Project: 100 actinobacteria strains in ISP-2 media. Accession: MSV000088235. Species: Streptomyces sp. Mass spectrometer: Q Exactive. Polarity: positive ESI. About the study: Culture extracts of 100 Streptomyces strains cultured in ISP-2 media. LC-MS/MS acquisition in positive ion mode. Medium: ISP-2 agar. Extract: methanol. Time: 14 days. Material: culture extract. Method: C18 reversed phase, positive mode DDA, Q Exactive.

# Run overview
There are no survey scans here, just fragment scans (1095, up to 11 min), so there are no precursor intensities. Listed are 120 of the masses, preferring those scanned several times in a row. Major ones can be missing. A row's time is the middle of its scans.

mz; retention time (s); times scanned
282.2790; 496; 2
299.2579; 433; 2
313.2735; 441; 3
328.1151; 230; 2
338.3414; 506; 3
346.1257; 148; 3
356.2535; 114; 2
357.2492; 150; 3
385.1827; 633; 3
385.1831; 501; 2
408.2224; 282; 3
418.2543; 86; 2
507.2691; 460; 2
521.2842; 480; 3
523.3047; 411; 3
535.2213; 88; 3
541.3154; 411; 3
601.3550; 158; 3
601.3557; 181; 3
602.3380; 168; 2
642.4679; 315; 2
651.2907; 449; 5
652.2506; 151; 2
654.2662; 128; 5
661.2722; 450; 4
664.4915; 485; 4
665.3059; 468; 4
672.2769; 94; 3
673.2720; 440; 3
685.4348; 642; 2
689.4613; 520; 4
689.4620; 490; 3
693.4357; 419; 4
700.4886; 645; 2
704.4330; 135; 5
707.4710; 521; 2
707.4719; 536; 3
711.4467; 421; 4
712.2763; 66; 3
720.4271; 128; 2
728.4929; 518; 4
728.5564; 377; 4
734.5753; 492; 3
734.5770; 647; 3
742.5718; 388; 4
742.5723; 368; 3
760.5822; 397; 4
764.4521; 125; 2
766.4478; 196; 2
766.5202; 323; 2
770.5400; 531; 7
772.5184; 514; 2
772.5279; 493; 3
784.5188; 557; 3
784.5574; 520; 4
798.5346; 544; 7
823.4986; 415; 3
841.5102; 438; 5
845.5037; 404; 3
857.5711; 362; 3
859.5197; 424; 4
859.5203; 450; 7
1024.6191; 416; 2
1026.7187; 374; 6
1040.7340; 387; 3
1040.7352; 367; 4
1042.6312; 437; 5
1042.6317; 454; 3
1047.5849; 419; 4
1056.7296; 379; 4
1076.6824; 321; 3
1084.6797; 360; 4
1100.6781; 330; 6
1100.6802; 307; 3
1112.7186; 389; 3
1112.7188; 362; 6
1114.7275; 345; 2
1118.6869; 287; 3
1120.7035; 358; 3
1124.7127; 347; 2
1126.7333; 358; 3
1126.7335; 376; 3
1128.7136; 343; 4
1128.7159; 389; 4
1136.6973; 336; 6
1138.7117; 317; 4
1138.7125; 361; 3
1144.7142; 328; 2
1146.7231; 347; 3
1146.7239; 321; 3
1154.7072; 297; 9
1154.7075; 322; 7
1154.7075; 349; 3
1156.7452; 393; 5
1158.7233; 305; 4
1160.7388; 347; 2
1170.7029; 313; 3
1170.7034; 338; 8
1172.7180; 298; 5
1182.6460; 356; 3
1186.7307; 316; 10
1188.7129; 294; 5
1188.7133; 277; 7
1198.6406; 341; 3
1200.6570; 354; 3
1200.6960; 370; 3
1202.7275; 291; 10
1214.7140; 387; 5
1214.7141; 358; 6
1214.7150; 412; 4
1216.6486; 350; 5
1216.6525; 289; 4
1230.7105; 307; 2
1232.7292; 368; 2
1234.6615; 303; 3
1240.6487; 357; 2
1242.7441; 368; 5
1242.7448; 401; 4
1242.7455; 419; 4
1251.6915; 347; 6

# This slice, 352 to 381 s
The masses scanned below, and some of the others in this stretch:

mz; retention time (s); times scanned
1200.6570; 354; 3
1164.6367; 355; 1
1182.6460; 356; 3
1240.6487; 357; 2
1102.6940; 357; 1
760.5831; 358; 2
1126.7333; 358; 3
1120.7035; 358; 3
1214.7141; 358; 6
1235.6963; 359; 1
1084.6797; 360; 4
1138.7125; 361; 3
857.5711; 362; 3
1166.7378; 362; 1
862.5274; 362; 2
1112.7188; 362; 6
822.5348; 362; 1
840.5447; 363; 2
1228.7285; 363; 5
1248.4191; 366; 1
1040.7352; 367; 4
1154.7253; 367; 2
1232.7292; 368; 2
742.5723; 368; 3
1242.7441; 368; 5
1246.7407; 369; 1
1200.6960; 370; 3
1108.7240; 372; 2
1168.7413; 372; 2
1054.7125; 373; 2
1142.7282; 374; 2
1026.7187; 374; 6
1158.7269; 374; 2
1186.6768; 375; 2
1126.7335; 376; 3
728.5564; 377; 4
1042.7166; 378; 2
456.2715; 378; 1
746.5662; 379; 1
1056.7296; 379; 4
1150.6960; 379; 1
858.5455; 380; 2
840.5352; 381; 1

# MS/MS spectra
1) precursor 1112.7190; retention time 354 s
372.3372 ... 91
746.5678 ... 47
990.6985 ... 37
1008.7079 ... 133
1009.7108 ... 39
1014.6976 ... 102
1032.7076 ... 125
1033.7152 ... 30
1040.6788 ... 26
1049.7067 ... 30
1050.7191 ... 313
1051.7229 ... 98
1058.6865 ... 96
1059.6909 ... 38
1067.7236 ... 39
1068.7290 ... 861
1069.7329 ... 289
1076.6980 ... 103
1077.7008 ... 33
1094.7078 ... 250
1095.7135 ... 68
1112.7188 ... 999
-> Precursor loses H2O to 1094.7078, 2 H2O to 1076.6980, CO2 to 1068.7290, 3 H2O to 1058.6865.

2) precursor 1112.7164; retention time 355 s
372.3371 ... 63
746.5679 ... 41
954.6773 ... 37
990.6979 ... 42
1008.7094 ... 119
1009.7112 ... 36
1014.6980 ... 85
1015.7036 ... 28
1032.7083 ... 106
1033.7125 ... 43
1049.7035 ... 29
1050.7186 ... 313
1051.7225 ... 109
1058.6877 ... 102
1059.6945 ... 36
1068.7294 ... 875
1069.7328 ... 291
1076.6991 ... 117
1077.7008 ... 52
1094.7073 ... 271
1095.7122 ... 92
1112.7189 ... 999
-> Precursor loses H2O to 1094.7073, CO2 to 1068.7294, 3 H2O to 1058.6877.

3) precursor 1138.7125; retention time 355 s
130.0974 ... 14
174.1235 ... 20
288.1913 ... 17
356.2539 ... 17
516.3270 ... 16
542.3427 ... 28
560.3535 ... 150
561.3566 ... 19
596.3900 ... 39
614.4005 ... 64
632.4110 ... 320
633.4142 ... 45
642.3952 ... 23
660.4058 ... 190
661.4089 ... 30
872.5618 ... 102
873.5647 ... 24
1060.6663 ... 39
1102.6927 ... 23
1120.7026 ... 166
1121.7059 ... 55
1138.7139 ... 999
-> Precursor loses H2O to 1120.7026, C6H6 to 1060.6663. Ion formula probably C63H100N3O15+. Confidence 0.51.

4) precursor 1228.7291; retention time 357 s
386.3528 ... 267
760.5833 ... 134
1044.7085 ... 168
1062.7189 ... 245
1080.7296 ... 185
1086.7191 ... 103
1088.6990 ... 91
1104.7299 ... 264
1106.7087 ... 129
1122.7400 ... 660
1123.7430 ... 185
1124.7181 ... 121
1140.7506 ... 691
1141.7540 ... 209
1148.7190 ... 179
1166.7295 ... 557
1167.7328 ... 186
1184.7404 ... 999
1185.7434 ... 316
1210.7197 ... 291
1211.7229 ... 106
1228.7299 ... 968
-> Precursor loses H2O to 1210.7197, CO2 to 1184.7404. Assigned ions: 1184.7404 C61H106N3O19+, 1140.7506 C60H106N3O17+. Ion C62H106N3O21+, likely [M+H]+ of C62H105N3O21; structure open. Confidence 0.90. Likely class: Carboxylic acids and derivatives.
Possible structures for C62H105N3O21 [M+H]+ (probability):
  19-O-malonylniphimycin, CNC(=N)NCCCC=CCCCC(C)CC(C)C1OC(=O)C(C)C(O)C=CC(C)C(O)CC(O)C(C)C(O)CCC(C)C(O)CC2(O)OC(CC(OC(=O)CC(=O)O)CC(O)CC(O)C(C)C(O)C=CC=CC1C)CC(OC(=O)CC(=O)O)C2O, p=16%
  Niphimycin D, CN=C(N)NCCCC=CCCCC(C)CC(C)C1OC(=O)C(C)C(O)C=CC(C)C(O)CC(O)C(C)C(O)CCC(C)C(O)CC2(O)OC(CC(O)CC(OC(=O)CC(=O)O)CC(O)C(C)C(O)C=CC=CC1C)CC(OC(=O)CC(=O)O)C2O, p=9%
  Niphimycin E, CNC(=N)NCCCC=CCCCC(C)CC(C)C1OC(=O)C(C)C(O)C=CC(C)C(O)CC(O)C(C)C(O)CCC(C)C(OC(=O)CC(=O)O)CC2(O)OC(CC(OC(=O)CC(=O)O)CC(O)CC(O)C(C)C(O)C=CC=CC1C)CC(O)C2O, p=4%
  CNC(=N)NCCCC=CCCCC(C)CC(C)C1OC(=O)C(C)C(O)C=CC(C)C(O)CC(O)C(C)C(O)CCC(C)C(O)CC2(O)OC(CC(OC(=O)CC(=O)O)CC(O)CC(O)C(C)C(O)C=CC=CC1C)CC(O)C2OC(=O)CC(=O)O, p=3%
  not listed, p=68%

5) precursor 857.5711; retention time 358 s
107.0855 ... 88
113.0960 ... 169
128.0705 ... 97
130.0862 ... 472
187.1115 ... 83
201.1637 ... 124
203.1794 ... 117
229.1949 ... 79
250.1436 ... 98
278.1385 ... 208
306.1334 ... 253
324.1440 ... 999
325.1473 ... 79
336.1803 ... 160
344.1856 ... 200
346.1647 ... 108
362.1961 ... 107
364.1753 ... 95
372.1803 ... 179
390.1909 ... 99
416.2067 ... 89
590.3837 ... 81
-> Small ions: 130.0862 C6H12NO2+, 128.0705 C6H10NO2+, 113.0960 C7H13O+, 107.0855 C8H11+.

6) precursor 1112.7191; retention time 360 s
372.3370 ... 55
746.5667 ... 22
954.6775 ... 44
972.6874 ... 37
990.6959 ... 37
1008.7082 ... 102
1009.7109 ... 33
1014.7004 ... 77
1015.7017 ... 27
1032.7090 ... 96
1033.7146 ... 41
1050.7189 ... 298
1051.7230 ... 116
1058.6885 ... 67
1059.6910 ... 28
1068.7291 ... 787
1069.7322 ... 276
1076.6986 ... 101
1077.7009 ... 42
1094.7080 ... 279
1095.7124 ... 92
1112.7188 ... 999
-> Precursor loses H2O to 1094.7080, 2 H2O to 1076.6986, CO2 to 1068.7291.

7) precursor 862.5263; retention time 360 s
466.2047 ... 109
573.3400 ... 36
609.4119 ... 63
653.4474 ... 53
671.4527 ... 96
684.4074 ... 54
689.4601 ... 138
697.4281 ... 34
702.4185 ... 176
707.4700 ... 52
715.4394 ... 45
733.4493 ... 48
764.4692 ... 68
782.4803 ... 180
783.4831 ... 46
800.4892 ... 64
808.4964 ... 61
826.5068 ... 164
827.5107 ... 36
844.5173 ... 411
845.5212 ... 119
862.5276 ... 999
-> Precursor loses H2O to 844.5173, 2 H2O to 826.5068, 3 H2O to 808.4964.

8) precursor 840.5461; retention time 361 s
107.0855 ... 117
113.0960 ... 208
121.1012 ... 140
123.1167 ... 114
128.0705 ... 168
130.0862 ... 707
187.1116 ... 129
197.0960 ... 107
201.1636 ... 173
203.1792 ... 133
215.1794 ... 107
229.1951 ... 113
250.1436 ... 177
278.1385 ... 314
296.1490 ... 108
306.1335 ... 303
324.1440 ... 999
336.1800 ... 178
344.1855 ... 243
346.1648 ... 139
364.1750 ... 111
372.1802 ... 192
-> Small ions: 130.0862 C6H12NO2+, 128.0705 C6H10NO2+, 121.1012 C9H13+, 113.0960 C7H13O+, 107.0855 C8H11+.

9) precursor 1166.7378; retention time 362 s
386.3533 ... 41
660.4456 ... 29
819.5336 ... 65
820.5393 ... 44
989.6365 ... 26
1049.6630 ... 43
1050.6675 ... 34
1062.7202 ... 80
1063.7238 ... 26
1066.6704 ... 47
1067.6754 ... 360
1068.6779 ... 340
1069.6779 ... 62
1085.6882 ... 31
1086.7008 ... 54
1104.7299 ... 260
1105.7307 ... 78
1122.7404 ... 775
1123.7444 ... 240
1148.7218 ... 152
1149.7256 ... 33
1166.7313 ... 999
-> Ion formula probably C66H104NO16+. A better scan would help confirm this. Confidence 0.71.
Possible structures for C66H103NO16 [M+H]+ (probability):
  Linearmycin B, CC(=CC=CC=CC=CC=CCCC=CC(C)C(O)C(C)C(O)C=CC=CC=CC=CC=CCC(O)C(C)C(=O)CC(O)CC(O)CC(O)C=CCC(O)CC(O)CC(O)CC(O)C=CCC(O)C=CCC(O)CC(O)CCCN)C(=O)O, p=24%
  not listed, p=76%

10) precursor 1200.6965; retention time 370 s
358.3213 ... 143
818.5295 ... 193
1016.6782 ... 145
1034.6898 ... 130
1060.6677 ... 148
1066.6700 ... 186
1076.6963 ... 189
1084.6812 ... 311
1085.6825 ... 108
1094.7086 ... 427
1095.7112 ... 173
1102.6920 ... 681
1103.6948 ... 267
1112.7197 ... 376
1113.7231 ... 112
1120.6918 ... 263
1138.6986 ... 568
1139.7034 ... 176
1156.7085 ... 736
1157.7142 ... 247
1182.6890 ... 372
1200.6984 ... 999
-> Precursor loses H2O to 1182.6890, CO2 to 1156.7085.

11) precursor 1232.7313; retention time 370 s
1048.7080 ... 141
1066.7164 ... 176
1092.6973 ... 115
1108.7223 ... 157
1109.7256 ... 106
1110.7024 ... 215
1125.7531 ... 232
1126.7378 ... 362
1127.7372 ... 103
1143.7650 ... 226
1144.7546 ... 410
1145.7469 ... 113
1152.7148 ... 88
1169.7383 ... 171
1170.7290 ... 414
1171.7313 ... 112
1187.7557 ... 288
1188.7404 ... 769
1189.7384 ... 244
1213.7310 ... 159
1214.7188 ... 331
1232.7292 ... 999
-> Precursor loses H2O to 1214.7188, CO2 to 1188.7404. Ion formula probably C61H106N3O22+. This ion alone may not settle the call. Confidence 0.52.

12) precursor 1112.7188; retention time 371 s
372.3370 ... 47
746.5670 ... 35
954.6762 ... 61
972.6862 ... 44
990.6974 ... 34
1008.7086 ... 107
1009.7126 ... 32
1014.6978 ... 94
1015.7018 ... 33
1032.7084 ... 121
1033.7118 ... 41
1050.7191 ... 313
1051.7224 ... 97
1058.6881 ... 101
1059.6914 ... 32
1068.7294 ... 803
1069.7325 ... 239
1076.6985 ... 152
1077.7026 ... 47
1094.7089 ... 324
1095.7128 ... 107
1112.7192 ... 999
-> Precursor loses H2O to 1094.7089, 2 H2O to 1076.6985, CO2 to 1068.7294, 3 H2O to 1058.6881.

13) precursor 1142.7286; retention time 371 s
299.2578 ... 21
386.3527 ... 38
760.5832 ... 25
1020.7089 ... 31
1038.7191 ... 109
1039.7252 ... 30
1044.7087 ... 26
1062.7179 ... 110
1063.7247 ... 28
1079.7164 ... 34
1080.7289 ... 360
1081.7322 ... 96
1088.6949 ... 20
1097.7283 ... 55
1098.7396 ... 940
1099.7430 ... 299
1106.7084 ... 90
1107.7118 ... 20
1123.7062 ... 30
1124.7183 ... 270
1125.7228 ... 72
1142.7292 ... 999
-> Precursor loses H2O to 1124.7183, CO2 to 1098.7396. [M+H]+ of C59H103N3O18; a weak lead is Niphimycin, CNC(=N)NCCCC=CCCCC(C)CC(C)C1OC(=O)C(C)C(O)C=CC(C)C(O)CC(O)C(C)C(O)CCC(C)C(O)CC2(O)OC(CC(OC(=O)CC(=O)O)CC(O)CC(O)C(C)C(O)C=CC=CC1C)CC(O)C2O or something close to it. Confidence 0.52. Likely class: Macrolides and analogues.
Possible structures for C59H103N3O18 [M+H]+ (probability):
  Niphimycin, CNC(=N)NCCCC=CCCCC(C)CC(C)C1OC(=O)C(C)C(O)C=CC(C)C(O)CC(O)C(C)C(O)CCC(C)C(O)CC2(O)OC(CC(OC(=O)CC(=O)O)CC(O)CC(O)C(C)C(O)C=CC=CC1C)CC(O)C2O, p=25%
  Scopafungin, CC(CCCC=CCCCN(C)C(=N)N)CC(C)C1OC(=O)C(C)C(O)C=CC(C)C(O)C(C)C(O)C(C)C(O)CCCC(O)CC2(O)OC(CC(OC(=O)CC(=O)O)CC(O)CC(O)C(C)C(O)C=CC=CC1C)CC(O)C2O, p=21%
  niphimycin C, CN=C(N)NCCCC=CCCCC(C)CC(C)C1OC(=O)C(C)C(O)C=CC(C)C(O)CC(O)C(C)C(O)CCC(C)C(O)CC2(O)OC(CC(O)CC(OC(=O)CC(=O)O)CC(O)C(C)C(O)C=CC=CC1C)CC(O)C2O, p=11%
  not listed, p=43%

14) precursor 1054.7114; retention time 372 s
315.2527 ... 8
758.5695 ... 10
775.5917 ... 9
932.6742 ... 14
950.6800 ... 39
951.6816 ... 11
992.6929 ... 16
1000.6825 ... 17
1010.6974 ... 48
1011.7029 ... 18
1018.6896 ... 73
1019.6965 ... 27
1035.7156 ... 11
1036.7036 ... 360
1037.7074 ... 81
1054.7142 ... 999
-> Precursor loses H2O to 1036.7036, 2 H2O to 1018.6896.

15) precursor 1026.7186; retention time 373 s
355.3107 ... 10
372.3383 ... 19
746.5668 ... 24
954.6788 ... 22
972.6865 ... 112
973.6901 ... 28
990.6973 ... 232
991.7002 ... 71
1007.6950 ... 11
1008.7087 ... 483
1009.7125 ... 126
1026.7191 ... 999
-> Precursor loses H2O to 1008.7087, 2 H2O to 990.6973, 3 H2O to 972.6865.

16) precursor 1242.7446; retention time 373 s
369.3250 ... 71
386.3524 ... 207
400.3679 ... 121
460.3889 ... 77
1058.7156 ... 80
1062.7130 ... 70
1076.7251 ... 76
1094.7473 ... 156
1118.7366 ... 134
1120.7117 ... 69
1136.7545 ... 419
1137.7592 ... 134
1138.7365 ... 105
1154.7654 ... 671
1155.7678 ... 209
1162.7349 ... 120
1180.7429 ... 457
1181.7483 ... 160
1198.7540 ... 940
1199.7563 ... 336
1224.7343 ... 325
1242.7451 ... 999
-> Precursor loses H2O to 1224.7343, CO2 to 1198.7540.

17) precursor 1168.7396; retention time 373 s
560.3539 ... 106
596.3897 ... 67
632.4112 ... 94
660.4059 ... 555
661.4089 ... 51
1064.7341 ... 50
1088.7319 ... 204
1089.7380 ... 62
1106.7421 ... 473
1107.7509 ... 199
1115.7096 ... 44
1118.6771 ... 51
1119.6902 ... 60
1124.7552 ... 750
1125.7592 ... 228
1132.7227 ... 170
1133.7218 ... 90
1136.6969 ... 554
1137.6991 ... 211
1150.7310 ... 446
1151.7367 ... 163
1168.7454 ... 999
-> Precursor loses H2O to 1150.7310. Ion formula probably C61H106N3O18+. Confidence 0.58.

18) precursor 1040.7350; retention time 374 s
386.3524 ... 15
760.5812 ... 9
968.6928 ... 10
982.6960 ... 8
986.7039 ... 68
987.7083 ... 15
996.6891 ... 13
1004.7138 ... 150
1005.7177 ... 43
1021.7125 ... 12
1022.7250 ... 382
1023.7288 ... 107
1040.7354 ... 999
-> Precursor loses H2O to 1022.7250, 2 H2O to 1004.7138, 3 H2O to 986.7039.

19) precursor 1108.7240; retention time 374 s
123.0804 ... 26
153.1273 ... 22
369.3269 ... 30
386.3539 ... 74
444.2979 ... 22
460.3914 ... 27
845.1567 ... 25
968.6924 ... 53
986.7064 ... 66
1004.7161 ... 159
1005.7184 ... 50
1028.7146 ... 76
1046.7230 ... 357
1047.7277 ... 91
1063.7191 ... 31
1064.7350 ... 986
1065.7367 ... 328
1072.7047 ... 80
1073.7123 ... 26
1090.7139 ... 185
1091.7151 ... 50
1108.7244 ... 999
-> Precursor loses H2O to 1090.7139, CO2 to 1064.7350.

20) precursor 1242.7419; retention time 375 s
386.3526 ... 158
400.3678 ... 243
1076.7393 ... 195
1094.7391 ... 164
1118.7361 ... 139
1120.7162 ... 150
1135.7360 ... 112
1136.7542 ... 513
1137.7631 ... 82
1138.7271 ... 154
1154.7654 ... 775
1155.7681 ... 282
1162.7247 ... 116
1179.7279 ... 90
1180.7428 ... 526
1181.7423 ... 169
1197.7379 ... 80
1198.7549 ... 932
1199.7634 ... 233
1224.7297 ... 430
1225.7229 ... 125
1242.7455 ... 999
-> Precursor loses H2O to 1224.7297, CO2 to 1198.7549.

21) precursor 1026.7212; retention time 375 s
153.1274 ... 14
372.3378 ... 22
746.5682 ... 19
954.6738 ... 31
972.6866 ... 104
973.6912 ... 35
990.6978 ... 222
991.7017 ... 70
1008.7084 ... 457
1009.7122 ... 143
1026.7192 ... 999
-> Precursor loses H2O to 1008.7084, 2 H2O to 990.6978, 3 H2O to 972.6866.

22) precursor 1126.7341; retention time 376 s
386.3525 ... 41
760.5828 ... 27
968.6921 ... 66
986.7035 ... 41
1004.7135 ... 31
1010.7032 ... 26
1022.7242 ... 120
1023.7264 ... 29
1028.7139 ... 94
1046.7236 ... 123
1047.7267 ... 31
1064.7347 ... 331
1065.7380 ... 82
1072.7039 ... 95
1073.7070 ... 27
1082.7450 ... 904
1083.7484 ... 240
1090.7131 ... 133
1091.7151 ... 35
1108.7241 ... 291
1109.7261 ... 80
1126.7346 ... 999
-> Precursor loses H2O to 1108.7241, 2 H2O to 1090.7131, CO2 to 1082.7450, 3 H2O to 1072.7039.

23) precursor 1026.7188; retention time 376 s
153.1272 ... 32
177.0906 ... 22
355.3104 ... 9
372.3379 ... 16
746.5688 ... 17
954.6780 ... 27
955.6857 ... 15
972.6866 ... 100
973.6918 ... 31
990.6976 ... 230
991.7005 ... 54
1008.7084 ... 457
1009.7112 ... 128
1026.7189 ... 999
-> Precursor loses H2O to 1008.7084, 2 H2O to 990.6976, 3 H2O to 972.6866. Small ions: 153.1272 C10H17O+.

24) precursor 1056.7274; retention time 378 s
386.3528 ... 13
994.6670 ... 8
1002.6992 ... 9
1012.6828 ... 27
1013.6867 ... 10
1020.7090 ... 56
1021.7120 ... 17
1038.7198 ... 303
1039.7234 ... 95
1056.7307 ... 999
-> Precursor loses 2 H2O to 1020.7090. [M+H]+ of C56H101N3O15; a weak lead is Amycin B, CNC(=N)NCCCC=CCCCC(C)CC(C)C1OC(=O)C(C)C(O)C=CC(C)C(O)CC(O)C(C)C(O)CCC(C)C(O)CC2(O)OC(CC(O)CC(O)CC(O)C(C)C(O)C=CC=CC1C)CC(O)C2O or something close to it. Confidence 0.51.
Possible structures for C56H101N3O15 [M+H]+ (probability):
  Amycin B, CNC(=N)NCCCC=CCCCC(C)CC(C)C1OC(=O)C(C)C(O)C=CC(C)C(O)CC(O)C(C)C(O)CCC(C)C(O)CC2(O)OC(CC(O)CC(O)CC(O)C(C)C(O)C=CC=CC1C)CC(O)C2O, p=18%
  CN=C(N)NCCCC=CCCCC(C)CC(C)C1OC(=O)C(C)C(O)C=CC(C)C(O)C(C)C(O)C(C)C(O)CCCC(O)CC2(O)OC(CC(O)CC(O)CC(O)C(C)C(O)C=CC=CC1C)CC(O)C2O, p=4%
  not listed, p=78%

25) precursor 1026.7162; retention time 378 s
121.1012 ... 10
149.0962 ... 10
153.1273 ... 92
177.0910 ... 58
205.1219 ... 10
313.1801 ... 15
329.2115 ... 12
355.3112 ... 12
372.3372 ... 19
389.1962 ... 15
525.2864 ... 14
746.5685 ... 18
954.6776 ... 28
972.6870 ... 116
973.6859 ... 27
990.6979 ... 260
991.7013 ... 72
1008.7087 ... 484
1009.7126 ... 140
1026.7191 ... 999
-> Precursor loses 2 H2O to 990.6979, 3 H2O to 972.6870. Small ions: 153.1273 C10H17O+.

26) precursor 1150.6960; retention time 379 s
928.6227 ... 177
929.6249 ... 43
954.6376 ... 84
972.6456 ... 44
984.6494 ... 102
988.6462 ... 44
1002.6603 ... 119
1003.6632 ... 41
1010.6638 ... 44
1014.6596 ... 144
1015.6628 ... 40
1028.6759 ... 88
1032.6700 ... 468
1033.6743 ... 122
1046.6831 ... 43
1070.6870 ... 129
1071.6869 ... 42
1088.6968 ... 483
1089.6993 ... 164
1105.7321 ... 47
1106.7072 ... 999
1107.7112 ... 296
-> Precursor loses CO2 to 1106.7072. Ion C58H101N3NaO18+, likely [M+Na]+ of C58H101N3O18; structure open. This ion alone may not settle the call. Confidence 0.79.

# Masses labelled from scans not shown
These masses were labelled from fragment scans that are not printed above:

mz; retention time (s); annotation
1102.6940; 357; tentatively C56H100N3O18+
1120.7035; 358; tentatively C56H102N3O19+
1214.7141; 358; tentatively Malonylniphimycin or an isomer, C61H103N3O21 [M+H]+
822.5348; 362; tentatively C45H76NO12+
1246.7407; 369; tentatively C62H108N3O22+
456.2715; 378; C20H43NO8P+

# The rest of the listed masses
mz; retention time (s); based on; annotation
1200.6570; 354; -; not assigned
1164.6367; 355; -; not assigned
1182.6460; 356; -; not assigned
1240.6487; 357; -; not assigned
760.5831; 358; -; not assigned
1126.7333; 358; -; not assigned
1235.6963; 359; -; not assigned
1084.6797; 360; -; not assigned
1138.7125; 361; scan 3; tentatively C63H100N3O15+
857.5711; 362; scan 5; not assigned
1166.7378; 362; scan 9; tentatively C66H104NO16+
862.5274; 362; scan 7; not assigned
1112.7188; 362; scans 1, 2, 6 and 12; not assigned
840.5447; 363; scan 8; not assigned
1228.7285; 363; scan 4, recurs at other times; probably C62H105N3O21 [M+H]+ (perhaps background, or a peak's tail)
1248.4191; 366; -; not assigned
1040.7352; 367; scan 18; not assigned
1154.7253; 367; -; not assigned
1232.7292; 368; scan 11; tentatively C61H106N3O22+
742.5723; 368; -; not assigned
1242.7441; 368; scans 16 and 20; not assigned
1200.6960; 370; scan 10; not assigned
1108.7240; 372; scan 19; not assigned
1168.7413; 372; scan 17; tentatively C61H106N3O18+
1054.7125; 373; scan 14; not assigned
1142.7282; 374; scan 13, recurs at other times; tentatively Niphimycin or an isomer, C59H103N3O18 [M+H]+ (perhaps background, or a peak's tail)
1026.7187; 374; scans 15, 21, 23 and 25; not assigned
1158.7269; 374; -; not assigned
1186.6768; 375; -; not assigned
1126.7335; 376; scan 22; not assigned
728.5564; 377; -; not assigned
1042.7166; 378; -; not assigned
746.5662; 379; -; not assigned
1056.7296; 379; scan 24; tentatively Amycin B or an isomer, C56H101N3O15 [M+H]+
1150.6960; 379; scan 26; probably C58H101N3O18 [M+Na]+
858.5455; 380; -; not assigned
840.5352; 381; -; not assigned